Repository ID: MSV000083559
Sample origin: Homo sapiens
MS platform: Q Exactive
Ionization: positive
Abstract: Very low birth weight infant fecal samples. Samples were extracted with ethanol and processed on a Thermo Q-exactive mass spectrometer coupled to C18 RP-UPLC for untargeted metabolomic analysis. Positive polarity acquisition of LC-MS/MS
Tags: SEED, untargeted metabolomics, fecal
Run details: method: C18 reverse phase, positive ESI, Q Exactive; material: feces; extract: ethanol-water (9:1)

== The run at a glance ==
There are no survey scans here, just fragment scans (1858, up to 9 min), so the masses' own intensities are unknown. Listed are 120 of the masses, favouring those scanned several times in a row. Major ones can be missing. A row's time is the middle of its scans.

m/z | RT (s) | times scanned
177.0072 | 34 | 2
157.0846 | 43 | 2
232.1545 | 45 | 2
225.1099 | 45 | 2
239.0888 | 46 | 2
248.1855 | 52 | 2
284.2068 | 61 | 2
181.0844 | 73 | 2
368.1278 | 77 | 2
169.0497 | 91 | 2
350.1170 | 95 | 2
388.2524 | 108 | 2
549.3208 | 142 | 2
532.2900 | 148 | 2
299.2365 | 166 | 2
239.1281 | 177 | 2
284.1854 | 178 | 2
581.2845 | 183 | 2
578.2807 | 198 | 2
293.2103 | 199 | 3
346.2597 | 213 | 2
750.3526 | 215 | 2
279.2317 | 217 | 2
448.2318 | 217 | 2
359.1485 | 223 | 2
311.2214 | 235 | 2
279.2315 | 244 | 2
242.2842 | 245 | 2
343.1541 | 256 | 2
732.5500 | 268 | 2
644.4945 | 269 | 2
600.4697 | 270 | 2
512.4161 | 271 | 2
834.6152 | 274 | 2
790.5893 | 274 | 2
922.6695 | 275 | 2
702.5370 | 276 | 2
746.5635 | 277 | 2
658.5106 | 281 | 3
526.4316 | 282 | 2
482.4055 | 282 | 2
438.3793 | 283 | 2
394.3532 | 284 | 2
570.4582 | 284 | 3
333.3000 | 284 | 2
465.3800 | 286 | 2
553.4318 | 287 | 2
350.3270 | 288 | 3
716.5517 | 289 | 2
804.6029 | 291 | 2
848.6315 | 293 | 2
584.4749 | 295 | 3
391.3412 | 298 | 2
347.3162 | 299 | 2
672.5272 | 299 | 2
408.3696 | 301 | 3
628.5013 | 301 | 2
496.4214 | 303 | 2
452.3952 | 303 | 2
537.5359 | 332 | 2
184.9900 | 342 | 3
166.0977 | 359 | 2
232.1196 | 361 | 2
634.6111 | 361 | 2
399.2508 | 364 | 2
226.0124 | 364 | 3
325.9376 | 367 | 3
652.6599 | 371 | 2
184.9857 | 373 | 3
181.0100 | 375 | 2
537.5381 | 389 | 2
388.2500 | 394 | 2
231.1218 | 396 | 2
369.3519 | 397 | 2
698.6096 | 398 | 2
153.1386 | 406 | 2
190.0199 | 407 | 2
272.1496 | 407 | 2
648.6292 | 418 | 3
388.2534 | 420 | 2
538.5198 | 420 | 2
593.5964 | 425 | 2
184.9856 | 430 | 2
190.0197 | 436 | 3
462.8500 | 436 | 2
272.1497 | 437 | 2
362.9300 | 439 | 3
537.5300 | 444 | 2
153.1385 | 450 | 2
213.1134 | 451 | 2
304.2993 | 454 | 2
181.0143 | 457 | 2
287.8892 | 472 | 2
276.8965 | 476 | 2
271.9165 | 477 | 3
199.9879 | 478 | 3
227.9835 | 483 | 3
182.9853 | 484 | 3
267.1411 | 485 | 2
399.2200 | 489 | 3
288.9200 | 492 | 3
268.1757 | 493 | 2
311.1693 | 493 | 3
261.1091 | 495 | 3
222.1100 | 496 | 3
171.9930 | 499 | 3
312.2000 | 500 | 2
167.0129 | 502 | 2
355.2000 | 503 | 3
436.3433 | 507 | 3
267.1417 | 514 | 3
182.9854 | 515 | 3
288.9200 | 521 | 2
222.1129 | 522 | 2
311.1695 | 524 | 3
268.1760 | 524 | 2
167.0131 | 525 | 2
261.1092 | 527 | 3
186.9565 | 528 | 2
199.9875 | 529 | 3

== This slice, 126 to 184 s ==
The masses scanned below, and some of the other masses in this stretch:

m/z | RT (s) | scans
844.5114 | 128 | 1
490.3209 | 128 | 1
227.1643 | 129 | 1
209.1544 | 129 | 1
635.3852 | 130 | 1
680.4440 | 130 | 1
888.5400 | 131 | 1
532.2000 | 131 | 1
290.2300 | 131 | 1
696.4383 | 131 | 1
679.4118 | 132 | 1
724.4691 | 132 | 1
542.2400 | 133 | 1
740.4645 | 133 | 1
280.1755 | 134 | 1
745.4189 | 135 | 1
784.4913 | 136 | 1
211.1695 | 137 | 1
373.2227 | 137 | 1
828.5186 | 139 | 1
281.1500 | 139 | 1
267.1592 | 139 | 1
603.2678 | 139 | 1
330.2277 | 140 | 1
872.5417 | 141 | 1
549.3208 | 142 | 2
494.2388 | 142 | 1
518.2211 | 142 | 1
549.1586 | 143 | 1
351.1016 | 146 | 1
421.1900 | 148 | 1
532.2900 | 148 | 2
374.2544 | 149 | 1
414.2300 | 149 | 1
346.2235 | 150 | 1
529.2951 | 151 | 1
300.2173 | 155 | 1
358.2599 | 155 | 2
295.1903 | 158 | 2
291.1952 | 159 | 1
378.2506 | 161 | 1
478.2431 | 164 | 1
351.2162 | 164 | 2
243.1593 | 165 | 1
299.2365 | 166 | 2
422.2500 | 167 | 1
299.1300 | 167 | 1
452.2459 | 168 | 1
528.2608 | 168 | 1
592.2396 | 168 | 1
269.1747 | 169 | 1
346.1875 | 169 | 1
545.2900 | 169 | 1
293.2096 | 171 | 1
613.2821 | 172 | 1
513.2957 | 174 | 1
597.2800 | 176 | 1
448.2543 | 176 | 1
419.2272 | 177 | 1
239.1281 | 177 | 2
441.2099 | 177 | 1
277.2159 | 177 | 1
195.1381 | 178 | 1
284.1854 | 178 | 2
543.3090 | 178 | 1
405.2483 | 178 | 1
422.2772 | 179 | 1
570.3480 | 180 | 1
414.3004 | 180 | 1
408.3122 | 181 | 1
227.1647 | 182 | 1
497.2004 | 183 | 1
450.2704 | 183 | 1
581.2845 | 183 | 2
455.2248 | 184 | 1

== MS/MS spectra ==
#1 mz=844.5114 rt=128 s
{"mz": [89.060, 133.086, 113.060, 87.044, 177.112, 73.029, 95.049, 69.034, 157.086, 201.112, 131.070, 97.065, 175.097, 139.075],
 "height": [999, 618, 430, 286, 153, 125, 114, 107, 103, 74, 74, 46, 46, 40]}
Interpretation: Fragments with one fitting formula: 89.060 C4H9O2+, 87.044 C4H7O2+, 73.029 C3H5O2+, 69.034 C4H5O+. Possible markers: 89.060 (polyethylene glycol unit).

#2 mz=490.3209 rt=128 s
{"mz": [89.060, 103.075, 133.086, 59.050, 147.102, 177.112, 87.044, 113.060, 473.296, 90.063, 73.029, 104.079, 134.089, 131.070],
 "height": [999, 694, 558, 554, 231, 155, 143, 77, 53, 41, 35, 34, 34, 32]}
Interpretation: [M+NH4]+ of C21H44O11, probably COCCOCCOCCOCCOCCOCCOCCOCCOCCOCCO. Estimated probability 0.72.
Peak assignments:
  m/z 59.050 C3H7O+
  m/z 87.044 C4H7O2+
  m/z 89.060 C4H9O2+
  m/z 103.075 C5H11O2+
  m/z 113.060 C6H9O2+
  m/z 133.086 C6H13O3+
  m/z 147.102 C7H15O3+
  m/z 177.112 C8H17O4+
  m/z 473.296 C21H45O11+
Candidates for C21H44O11 [M+NH4]+, with the chance of each:
  COCCOCCOCCOCCOCCOCCOCCOCCOCCOCCO: 72%
  not listed: 28%

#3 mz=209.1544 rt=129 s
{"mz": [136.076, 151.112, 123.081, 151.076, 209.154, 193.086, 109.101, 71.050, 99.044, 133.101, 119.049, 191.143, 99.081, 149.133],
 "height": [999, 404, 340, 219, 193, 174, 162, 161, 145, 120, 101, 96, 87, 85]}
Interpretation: Likely formula C13H20O2 ([M+H]+, ion C13H21O2+). Estimated probability 0.75.
Peak assignments:
  m/z 71.050 C4H7O+
  m/z 99.044 C5H7O2+
  m/z 99.081 C6H11O+
  m/z 109.101 C8H13+
  m/z 123.081 C8H11O+
  m/z 133.101 C10H13+
  m/z 149.133 C11H17+
  m/z 151.076 C9H11O2+
  m/z 151.112 C10H15O+
  m/z 191.143 C13H19O+
  m/z 209.154 precursor
Candidates for C13H20O2 [M+H]+, with the chance of each:
  CC(=O)C=CC12OC1(C)CCCC2(C)C: 12%
  3,5,5-trimethyl-4-(3-oxobutyl)cyclohex-2-en-1-one, CC(=O)CCC1C(C)=CC(=O)CC1(C)C: 9%
  not listed: 79%

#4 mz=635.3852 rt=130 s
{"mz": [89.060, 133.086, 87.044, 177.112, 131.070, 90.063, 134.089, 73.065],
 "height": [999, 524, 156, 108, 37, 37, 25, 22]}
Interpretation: [M+H]+ of C28H58O15, probably HO-PEG14-OH, OCCOCCOCCOCCOCCOCCOCCOCCOCCOCCOCCOCCOCCOCCO. Estimated probability 0.83.
Peak assignments:
  m/z 87.044 C4H7O2+
  m/z 89.060 C4H9O2+
  m/z 133.086 C6H13O3+
  m/z 177.112 C8H17O4+
Candidates for C28H58O15 [M+H]+, with the chance of each:
  HO-PEG14-OH, OCCOCCOCCOCCOCCOCCOCCOCCOCCOCCOCCOCCOCCOCCO: 83%
  not listed: 17%

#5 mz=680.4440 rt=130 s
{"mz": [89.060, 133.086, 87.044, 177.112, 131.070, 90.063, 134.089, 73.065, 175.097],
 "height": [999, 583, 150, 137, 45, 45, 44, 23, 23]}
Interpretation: Likely formula C30H62O15 ([M+NH4]+, ion C30H66NO15+). Estimated probability 0.87.
Peak assignments:
  m/z 87.044 C4H7O2+
  m/z 89.060 C4H9O2+
  m/z 131.070 C6H11O3+
  m/z 133.086 C6H13O3+
  m/z 177.112 C8H17O4+
Candidates for C30H62O15 [M+NH4]+, with the chance of each:
  CCOCCOCCOCCOCCOCCOCCOCCOCCOCCOCCOCCOCCOCCOCCO: 43%
  OCCOCCOCCOCCOCCOCCOCCCCOCCOCCOCCOCCOCCOCCOCCO: 17%
  not listed: 40%

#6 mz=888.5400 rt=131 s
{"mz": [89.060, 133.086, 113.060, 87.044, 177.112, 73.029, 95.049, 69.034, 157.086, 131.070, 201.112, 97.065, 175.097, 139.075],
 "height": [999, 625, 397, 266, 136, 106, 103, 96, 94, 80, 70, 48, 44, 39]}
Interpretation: Fragments with one fitting formula: 89.060 C4H9O2+, 87.044 C4H7O2+, 73.029 C3H5O2+, 69.034 C4H5O+. Possible markers: 89.060 (polyethylene glycol unit).

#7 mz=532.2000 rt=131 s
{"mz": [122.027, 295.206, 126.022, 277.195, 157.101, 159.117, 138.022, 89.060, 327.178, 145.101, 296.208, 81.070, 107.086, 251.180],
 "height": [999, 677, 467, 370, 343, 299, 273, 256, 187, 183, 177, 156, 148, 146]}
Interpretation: Candidate ion formulas, none certain: C27H34NO8S+ 0.22. Fragments with one fitting formula: 159.117 C12H15+, 157.101 C12H13+, 145.101 C11H13+, 107.086 C8H11+, 89.060 C4H9O2+, 81.070 C6H9+. Possible markers: 89.060 (polyethylene glycol unit).

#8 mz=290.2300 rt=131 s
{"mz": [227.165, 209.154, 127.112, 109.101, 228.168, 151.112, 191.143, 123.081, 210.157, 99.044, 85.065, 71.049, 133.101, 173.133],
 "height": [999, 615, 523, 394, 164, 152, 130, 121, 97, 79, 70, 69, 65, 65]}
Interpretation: Likely formula C15H28O4 ([M+NH4]+, ion C15H32NO4+). Estimated probability 0.85.
Peak assignments:
  m/z 71.049 C4H7O+
  m/z 85.065 C5H9O+
  m/z 99.044 C5H7O2+
  m/z 109.101 C8H13+
  m/z 123.081 C8H11O+
  m/z 127.112 C8H15O+
  m/z 133.101 C10H13+
  m/z 151.112 C10H15O+
  m/z 173.133 C13H17+
  m/z 191.143 C13H19O+
  m/z 209.154 C13H21O2+
  m/z 227.165 C13H23O3+

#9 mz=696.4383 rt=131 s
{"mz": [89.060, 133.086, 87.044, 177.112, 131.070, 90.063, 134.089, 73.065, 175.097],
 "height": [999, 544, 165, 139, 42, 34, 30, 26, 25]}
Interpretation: [M+NH4]+ of C30H62O16, probably HO-PEG15-OH, OCCOCCOCCOCCOCCOCCOCCOCCOCCOCCOCCOCCOCCOCCOCCO. Estimated probability 0.89.
Peak assignments:
  m/z 87.044 C4H7O2+
  m/z 89.060 C4H9O2+
  m/z 131.070 C6H11O3+
  m/z 133.086 C6H13O3+
  m/z 177.112 C8H17O4+
Candidates for C30H62O16 [M+NH4]+, with the chance of each:
  HO-PEG15-OH, OCCOCCOCCOCCOCCOCCOCCOCCOCCOCCOCCOCCOCCOCCOCCO: 89%
  not listed: 11%

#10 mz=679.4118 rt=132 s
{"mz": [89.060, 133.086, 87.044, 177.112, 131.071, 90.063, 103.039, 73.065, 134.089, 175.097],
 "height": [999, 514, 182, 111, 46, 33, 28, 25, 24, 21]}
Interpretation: Appears at about the same time as scan 9, and the two masses fit one molecule, C30H62O16, as [M+NH4]+ there and [M+H]+ here. [M+H]+ of C30H62O16, probably HO-PEG15-OH, OCCOCCOCCOCCOCCOCCOCCOCCOCCOCCOCCOCCOCCOCCOCCO. Estimated probability 0.86.
Peak assignments:
  m/z 87.044 C4H7O2+
  m/z 89.060 C4H9O2+
  m/z 131.071 C6H11O3+
  m/z 133.086 C6H13O3+
  m/z 177.112 C8H17O4+
Candidates for C30H62O16 [M+H]+, with the chance of each:
  HO-PEG15-OH, OCCOCCOCCOCCOCCOCCOCCOCCOCCOCCOCCOCCOCCOCCOCCO: 86%
  not listed: 14%

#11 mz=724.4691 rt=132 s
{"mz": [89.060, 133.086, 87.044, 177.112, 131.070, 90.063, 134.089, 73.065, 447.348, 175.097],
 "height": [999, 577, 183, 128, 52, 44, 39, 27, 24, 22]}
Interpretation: Ion formula probably C32H70NO16+. Estimated probability 0.59.
Peak assignments:
  m/z 87.044 C4H7O2+
  m/z 89.060 C4H9O2+
  m/z 131.070 C6H11O3+
  m/z 133.086 C6H13O3+
  m/z 177.112 C8H17O4+
Candidates for C32H66O16 [M+NH4]+, with the chance of each:
  OCCOCCOCCOCCOCCOCCOCCOCCCCOCCOCCOCCOCCOCCOCCOCCO (in silico): 11%
  CCOCCOCCOCCOCCOCCOCCOCCOCCOCCOCCOCCOCCOCCOCCOCCO: 4%
  not listed: 85%

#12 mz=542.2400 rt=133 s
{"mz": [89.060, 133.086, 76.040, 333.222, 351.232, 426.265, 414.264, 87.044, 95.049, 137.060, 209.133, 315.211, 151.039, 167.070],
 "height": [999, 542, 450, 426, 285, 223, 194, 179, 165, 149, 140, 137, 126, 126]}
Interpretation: Candidate ion formulas, none certain: C29H36NO9+ 0.13. Fragments with one fitting formula: 89.060 C4H9O2+, 87.044 C4H7O2+, 76.040 C2H6NO2+. Possible markers: 89.060 (polyethylene glycol unit).

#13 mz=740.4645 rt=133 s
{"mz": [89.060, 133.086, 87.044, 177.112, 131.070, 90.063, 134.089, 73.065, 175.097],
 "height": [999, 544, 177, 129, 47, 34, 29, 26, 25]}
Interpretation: [M+NH4]+ of C32H66O17, probably HO-PEG16-OH, OCCOCCOCCOCCOCCOCCOCCOCCOCCOCCOCCOCCOCCOCCOCCOCCO. Estimated probability 0.84.
Peak assignments:
  m/z 87.044 C4H7O2+
  m/z 89.060 C4H9O2+
  m/z 131.070 C6H11O3+
  m/z 133.086 C6H13O3+
  m/z 177.112 C8H17O4+
Candidates for C32H66O17 [M+NH4]+, with the chance of each:
  HO-PEG16-OH, OCCOCCOCCOCCOCCOCCOCCOCCOCCOCCOCCOCCOCCOCCOCCOCCO: 84%
  not listed: 16%

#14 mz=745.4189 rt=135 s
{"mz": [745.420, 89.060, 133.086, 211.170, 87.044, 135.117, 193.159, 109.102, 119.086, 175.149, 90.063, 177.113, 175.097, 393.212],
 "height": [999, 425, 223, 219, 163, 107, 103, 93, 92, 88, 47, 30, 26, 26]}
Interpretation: Elutes with scan 13, and the two masses fit one molecule, C32H66O17, as [M+NH4]+ there and [M+Na]+ here. Tentatively HO-PEG16-OH, OCCOCCOCCOCCOCCOCCOCCOCCOCCOCCOCCOCCOCCOCCOCCOCCO (C32H66O17, [M+Na]+). A better scan would help confirm this. Estimated probability 0.57.
Peak assignments:
  m/z 87.044 C4H7O2+
  m/z 89.060 C4H9O2+
  m/z 109.102 C8H13+
  m/z 119.086 C9H11+
  m/z 133.086 C6H13O3+
  m/z 135.117 C10H15+
  m/z 175.097 C8H15O4+
  m/z 175.149 C13H19+
  m/z 177.113 C8H17O4+
  m/z 193.159 C13H21O+
  m/z 211.170 C13H23O2+
  m/z 745.420 precursor
Candidates for C32H66O17 [M+Na]+, with the chance of each:
  HO-PEG16-OH, OCCOCCOCCOCCOCCOCCOCCOCCOCCOCCOCCOCCOCCOCCOCCOCCO: 57%
  CCOC(O)COCCOCCOCCOCCOCCOCCOCCOCCOCCOCCOCCOCCOCCOCCO: 4%
  not listed: 39%

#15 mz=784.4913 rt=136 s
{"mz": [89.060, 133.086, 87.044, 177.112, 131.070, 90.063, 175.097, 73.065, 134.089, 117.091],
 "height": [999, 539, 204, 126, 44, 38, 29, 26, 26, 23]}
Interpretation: [M+NH4]+ of C34H70O18, probably HO-PEG17-OH, OCCOCCOCCOCCOCCOCCOCCOCCOCCOCCOCCOCCOCCOCCOCCOCCOCCO. Estimated probability 0.87.
Peak assignments:
  m/z 87.044 C4H7O2+
  m/z 89.060 C4H9O2+
  m/z 131.070 C6H11O3+
  m/z 133.086 C6H13O3+
  m/z 177.112 C8H17O4+
Candidates for C34H70O18 [M+NH4]+, with the chance of each:
  HO-PEG17-OH, OCCOCCOCCOCCOCCOCCOCCOCCOCCOCCOCCOCCOCCOCCOCCOCCOCCO: 87%
  not listed: 13%

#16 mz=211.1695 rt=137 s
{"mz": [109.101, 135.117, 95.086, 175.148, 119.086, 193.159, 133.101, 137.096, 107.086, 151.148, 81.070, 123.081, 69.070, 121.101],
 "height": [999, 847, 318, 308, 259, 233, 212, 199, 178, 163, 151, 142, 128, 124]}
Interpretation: Likely formula C13H22O2 ([M+H]+, ion C13H23O2+). Estimated probability 0.83.
Peak assignments:
  m/z 69.070 C5H9+
  m/z 81.070 C6H9+
  m/z 95.086 C7H11+
  m/z 107.086 C8H11+
  m/z 109.101 C8H13+
  m/z 121.101 C9H13+
  m/z 123.081 C8H11O+
  m/z 133.101 C10H13+
  m/z 135.117 C10H15+
  m/z 137.096 C9H13O+
  m/z 151.148 C11H19+
  m/z 175.148 C13H19+
  m/z 193.159 C13H21O+

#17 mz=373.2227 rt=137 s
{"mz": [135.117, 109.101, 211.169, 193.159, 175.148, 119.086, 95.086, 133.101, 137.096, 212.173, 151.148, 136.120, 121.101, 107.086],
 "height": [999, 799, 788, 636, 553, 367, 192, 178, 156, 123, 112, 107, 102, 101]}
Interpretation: Likely formula C19H32O7 ([M+H]+, ion C19H33O7+). Estimated probability 0.98. Likely class: Fatty Acyls.
Peak assignments:
  m/z 95.086 C7H11+
  m/z 107.086 C8H11+
  m/z 109.101 C8H13+
  m/z 119.086 C9H11+
  m/z 121.101 C9H13+
  m/z 133.101 C10H13+
  m/z 135.117 C10H15+
  m/z 137.096 C9H13O+
  m/z 151.148 C11H19+
  m/z 175.148 C13H19+
  m/z 193.159 C13H21O+
  m/z 211.169 C13H23O2+
Candidates for C19H32O7 [M+H]+, with the chance of each:
  CC1=CC(=O)CC(C)(C)C1CCC(C)OC1OC(CO)C(O)C(O)C1O: 12%
  not listed: 88%

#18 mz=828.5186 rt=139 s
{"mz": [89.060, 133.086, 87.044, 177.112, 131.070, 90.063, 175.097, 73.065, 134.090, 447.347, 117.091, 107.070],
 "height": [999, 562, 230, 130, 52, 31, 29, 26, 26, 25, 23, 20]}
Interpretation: [M+NH4]+ of C36H74O19, probably OCCOCCOCCOCCOCCOCCOCCOCCOCCOCCOCCOCCOCCOCCOCCOCCOCCOCCO. Estimated probability 0.70.
Peak assignments:
  m/z 87.044 C4H7O2+
  m/z 89.060 C4H9O2+
  m/z 131.070 C6H11O3+
  m/z 133.086 C6H13O3+
  m/z 177.112 C8H17O4+
Candidates for C36H74O19 [M+NH4]+, with the chance of each:
  OCCOCCOCCOCCOCCOCCOCCOCCOCCOCCOCCOCCOCCOCCOCCOCCOCCOCCO: 70%
  not listed: 30%

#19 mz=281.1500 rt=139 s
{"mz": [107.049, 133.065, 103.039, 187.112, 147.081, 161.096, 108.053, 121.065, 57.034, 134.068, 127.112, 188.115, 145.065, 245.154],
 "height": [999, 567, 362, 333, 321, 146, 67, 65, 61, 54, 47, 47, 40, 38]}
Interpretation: Candidate ion formulas, none certain: C14H21N2O4+ 0.46. Fragments with one fitting formula: 103.039 C4H7O3+, 57.034 C3H5O+.

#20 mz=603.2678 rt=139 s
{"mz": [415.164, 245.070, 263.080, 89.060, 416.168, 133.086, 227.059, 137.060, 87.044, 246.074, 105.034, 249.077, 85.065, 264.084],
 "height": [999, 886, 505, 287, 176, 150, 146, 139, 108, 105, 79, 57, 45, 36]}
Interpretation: Fragments with one fitting formula: 89.060 C4H9O2+, 87.044 C4H7O2+. Possible markers: 89.060 (polyethylene glycol unit).

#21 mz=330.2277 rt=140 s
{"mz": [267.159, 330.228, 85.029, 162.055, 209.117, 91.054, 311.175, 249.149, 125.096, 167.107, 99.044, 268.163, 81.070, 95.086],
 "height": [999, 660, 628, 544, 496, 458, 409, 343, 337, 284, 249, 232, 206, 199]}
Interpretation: Ion formula probably C17H32NO5+. Estimated probability 0.84.
Peak assignments:
  m/z 81.070 C6H9+
  m/z 85.029 C4H5O2+
  m/z 91.054 C7H7+
  m/z 95.086 C7H11+
  m/z 99.044 C5H7O2+
  m/z 125.096 C8H13O+
  m/z 162.055 C9H8NO2+
  m/z 167.107 C10H15O2+
  m/z 249.149 C15H21O3+
  m/z 267.159 C15H23O4+
  m/z 330.228 precursor

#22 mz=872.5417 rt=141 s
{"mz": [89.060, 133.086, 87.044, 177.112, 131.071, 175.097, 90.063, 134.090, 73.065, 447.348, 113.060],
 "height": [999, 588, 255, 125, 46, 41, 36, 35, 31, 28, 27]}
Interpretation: [M+NH4]+ of C38H78O20, probably OCCOCCOCCOCCOCCOCCOCCOCCOCCOCCOCCOCCOCCOCCOCCOCCOCCOCCOCCO. Estimated probability 0.73.
Peak assignments:
  m/z 87.044 C4H7O2+
  m/z 89.060 C4H9O2+
  m/z 131.071 C6H11O3+
  m/z 133.086 C6H13O3+
  m/z 175.097 C8H15O4+
  m/z 177.112 C8H17O4+
Candidates for C38H78O20 [M+NH4]+, with the chance of each:
  OCCOCCOCCOCCOCCOCCOCCOCCOCCOCCOCCOCCOCCOCCOCCOCCOCCOCCOCCO: 73%
  not listed: 27%

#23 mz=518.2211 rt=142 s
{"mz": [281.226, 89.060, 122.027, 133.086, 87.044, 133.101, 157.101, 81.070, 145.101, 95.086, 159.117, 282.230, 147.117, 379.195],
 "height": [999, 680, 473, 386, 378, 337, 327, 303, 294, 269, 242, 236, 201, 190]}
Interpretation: Candidate ion formulas, none certain: C27H36NO7S+ 0.58. Assuming C27H36NO7S+: fragments: 379.195 C21H31O4S+, 281.226 C21H29+, 159.117 C12H15+, 157.101 C12H13+, 147.117 C11H15+, 145.101 C11H13+, 133.101 C10H13+, 122.027 C3H8NO2S+, 95.086 C7H11+, 87.044 C4H7O2+, 81.070 C6H9+.

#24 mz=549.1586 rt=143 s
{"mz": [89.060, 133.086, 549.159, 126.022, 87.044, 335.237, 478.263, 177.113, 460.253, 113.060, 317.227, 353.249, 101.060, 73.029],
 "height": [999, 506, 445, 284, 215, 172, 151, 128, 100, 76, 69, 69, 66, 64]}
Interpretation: Ion formula probably C24H30NaO13+. Estimated probability 0.81.
Peak assignments:
  m/z 73.029 C3H5O2+
  m/z 87.044 C4H7O2+
  m/z 89.060 C4H9O2+
  m/z 101.060 C5H9O2+
  m/z 113.060 C6H9O2+
  m/z 133.086 C6H13O3+
  m/z 177.113 C8H17O4+
  m/z 549.159 precursor

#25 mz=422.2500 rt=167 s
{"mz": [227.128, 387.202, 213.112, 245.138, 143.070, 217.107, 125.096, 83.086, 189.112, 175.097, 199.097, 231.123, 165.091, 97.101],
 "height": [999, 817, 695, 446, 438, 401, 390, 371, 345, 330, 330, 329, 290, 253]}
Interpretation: Candidate ion formulas, none certain: C18H36N3O8+ 0.14. Fragments with one fitting formula: 97.101 C7H13+, 83.086 C6H11+.

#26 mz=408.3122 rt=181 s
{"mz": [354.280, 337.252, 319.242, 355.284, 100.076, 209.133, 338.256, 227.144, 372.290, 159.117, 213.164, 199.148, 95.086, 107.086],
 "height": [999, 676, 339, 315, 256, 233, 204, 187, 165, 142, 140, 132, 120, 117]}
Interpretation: Tentatively CC(CCC(N)=O)C1CCC2C3C(O)CC4CC(O)CCC4(C)C3CC(O)C12C or a related isomer (C24H41NO4, [M+H]+). Estimated probability 0.50.
Peak assignments:
  m/z 95.086 C7H11+
  m/z 100.076 C5H10NO+
  m/z 107.086 C8H11+
  m/z 159.117 C12H15+
  m/z 199.148 C15H19+
  m/z 209.133 C16H17+
  m/z 213.164 C16H21+
  m/z 319.242 C24H31+
  m/z 337.252 C24H33O+
  m/z 354.280 C24H36NO+
  m/z 372.290 C24H38NO2+
Candidates for C24H41NO4 [M+H]+, with the chance of each:
  CC(CCC(N)=O)C1CCC2C3C(O)CC4CC(O)CCC4(C)C3CC(O)C12C: 32%
  not listed: 68%

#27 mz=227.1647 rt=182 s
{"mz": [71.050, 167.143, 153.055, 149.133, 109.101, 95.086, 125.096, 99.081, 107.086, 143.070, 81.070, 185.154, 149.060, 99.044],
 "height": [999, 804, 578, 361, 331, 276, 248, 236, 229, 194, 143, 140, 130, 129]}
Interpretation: Likely formula C13H22O3 ([M+H]+, ion C13H23O3+). Estimated probability 0.78.
Peak assignments:
  m/z 71.050 C4H7O+
  m/z 81.070 C6H9+
  m/z 95.086 C7H11+
  m/z 99.044 C5H7O2+
  m/z 99.081 C6H11O+
  m/z 107.086 C8H11+
  m/z 109.101 C8H13+
  m/z 125.096 C8H13O+
  m/z 143.070 C7H11O3+
  m/z 149.133 C11H17+
  m/z 167.143 C11H19O+
  m/z 185.154 C11H21O2+

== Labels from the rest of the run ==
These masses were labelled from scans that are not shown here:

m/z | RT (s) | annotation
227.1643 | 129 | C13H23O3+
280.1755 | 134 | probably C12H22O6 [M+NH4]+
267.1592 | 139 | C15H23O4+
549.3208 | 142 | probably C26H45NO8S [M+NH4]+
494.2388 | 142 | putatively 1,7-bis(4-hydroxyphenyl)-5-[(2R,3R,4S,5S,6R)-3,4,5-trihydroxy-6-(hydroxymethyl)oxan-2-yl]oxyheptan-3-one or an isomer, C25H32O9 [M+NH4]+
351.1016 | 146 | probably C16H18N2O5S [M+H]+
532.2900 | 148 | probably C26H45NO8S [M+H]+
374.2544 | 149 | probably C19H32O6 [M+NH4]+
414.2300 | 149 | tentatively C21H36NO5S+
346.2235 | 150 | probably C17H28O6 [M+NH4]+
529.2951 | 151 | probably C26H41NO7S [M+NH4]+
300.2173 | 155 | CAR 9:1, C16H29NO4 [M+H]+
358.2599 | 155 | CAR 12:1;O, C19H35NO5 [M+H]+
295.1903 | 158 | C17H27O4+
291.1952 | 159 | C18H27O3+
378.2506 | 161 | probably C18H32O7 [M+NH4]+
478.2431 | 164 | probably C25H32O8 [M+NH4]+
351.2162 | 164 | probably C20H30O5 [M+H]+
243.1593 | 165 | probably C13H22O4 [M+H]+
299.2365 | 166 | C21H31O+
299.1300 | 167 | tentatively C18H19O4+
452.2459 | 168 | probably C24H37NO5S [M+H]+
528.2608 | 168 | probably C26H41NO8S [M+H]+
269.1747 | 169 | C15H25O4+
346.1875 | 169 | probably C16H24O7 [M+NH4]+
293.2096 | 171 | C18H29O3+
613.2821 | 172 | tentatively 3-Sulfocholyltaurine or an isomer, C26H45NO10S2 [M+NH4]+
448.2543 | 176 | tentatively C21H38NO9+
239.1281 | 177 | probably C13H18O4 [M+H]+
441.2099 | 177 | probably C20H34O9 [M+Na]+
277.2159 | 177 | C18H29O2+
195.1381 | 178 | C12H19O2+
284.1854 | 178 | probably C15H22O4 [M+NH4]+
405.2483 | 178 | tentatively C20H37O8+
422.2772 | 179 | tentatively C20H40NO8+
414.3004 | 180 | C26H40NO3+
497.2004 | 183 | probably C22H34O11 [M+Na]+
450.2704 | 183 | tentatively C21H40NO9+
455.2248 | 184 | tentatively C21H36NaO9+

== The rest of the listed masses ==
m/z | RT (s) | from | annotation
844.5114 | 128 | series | likely an ethoxylated polymer, in a series with steps of C2H4O
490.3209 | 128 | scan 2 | likely COCCOCCOCCOCCOCCOCCOCCOCCOCCOCCO, C21H44O11 [M+NH4]+, usually a lab contaminant
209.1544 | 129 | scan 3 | probably C13H20O2 [M+H]+
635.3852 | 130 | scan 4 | likely HO-PEG14-OH, C28H58O15 [M+H]+, usually a lab contaminant
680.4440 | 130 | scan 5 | probably C30H62O15 [M+NH4]+, in a PEG-type series, so probably a contaminant
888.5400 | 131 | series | likely an ethoxylated polymer, in a series with steps of C2H4O
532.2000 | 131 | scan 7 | not assigned
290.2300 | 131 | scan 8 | probably C15H28O4 [M+NH4]+
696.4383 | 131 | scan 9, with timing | probably [M+NH4]+ of the molecule that gives 679.4118 (likely HO-PEG15-OH), usually a lab contaminant
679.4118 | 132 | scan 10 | likely HO-PEG15-OH, C30H62O16 [M+H]+, usually a lab contaminant
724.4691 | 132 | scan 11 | tentatively C32H70NO16+, in a PEG-type series, so probably a contaminant
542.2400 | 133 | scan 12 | not assigned
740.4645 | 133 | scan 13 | likely HO-PEG16-OH, C32H66O17 [M+NH4]+, usually a lab contaminant
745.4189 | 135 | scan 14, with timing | probably [M+Na]+ of the molecule that gives 740.4645 (likely HO-PEG16-OH), usually a lab contaminant
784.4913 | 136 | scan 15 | likely HO-PEG17-OH, C34H70O18 [M+NH4]+, usually a lab contaminant
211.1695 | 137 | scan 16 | probably C13H22O2 [M+H]+
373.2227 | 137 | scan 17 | probably C19H32O7 [M+H]+
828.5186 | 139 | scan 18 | likely OCCOCCOCCOCCOCCOCCOCCOCCOCCOCCOCCOCCOCCOCCOCCOCCOCCOCCO, C36H74O19 [M+NH4]+, usually a lab contaminant
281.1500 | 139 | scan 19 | not assigned
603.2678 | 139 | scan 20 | not assigned
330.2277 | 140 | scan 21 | tentatively C17H32NO5+
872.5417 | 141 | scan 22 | likely OCCOCCOCCOCCOCCOCCOCCOCCOCCOCCOCCOCCOCCOCCOCCOCCOCCOCCOCCO, C38H78O20 [M+NH4]+, usually a lab contaminant
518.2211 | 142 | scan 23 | not assigned
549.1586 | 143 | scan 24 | tentatively C24H30NaO13+
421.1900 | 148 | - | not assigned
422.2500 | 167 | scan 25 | not assigned
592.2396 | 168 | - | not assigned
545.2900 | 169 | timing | probably [M+NH4]+ of the molecule that gives 528.2608 (C26H41NO8S)
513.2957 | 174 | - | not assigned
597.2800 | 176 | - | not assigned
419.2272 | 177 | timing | probably [M+H]+ of the molecule that gives 441.2099 (C20H34O9)
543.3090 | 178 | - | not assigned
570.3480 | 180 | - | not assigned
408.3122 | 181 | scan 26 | tentatively CC(CCC(N)=O)C1CCC2C3C(O)CC4CC(O)CCC4(C)C3CC(O)C12C or an isomer, C24H41NO4 [M+H]+
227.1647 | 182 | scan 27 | probably C13H22O3 [M+H]+
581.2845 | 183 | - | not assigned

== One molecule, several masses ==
- At 132 s, 2 masses probably come from one molecule, likely HO-PEG15-OH (C30H62O16), usually a lab contaminant: 679.4118 [M+H]+ and 696.4383 [M+NH4]+.
- At 133 s, 2 masses probably come from one molecule, likely HO-PEG16-OH (C32H66O17), usually a lab contaminant: 740.4645 [M+NH4]+ and 745.4189 [M+Na]+.
- At 168 s, 2 masses probably come from one molecule, C26H41NO8S: 528.2608 [M+H]+ and 545.2900 [M+NH4]+.
- At 177 s, 2 masses probably come from one molecule, C20H34O9: 441.2099 [M+Na]+ and 419.2272 [M+H]+.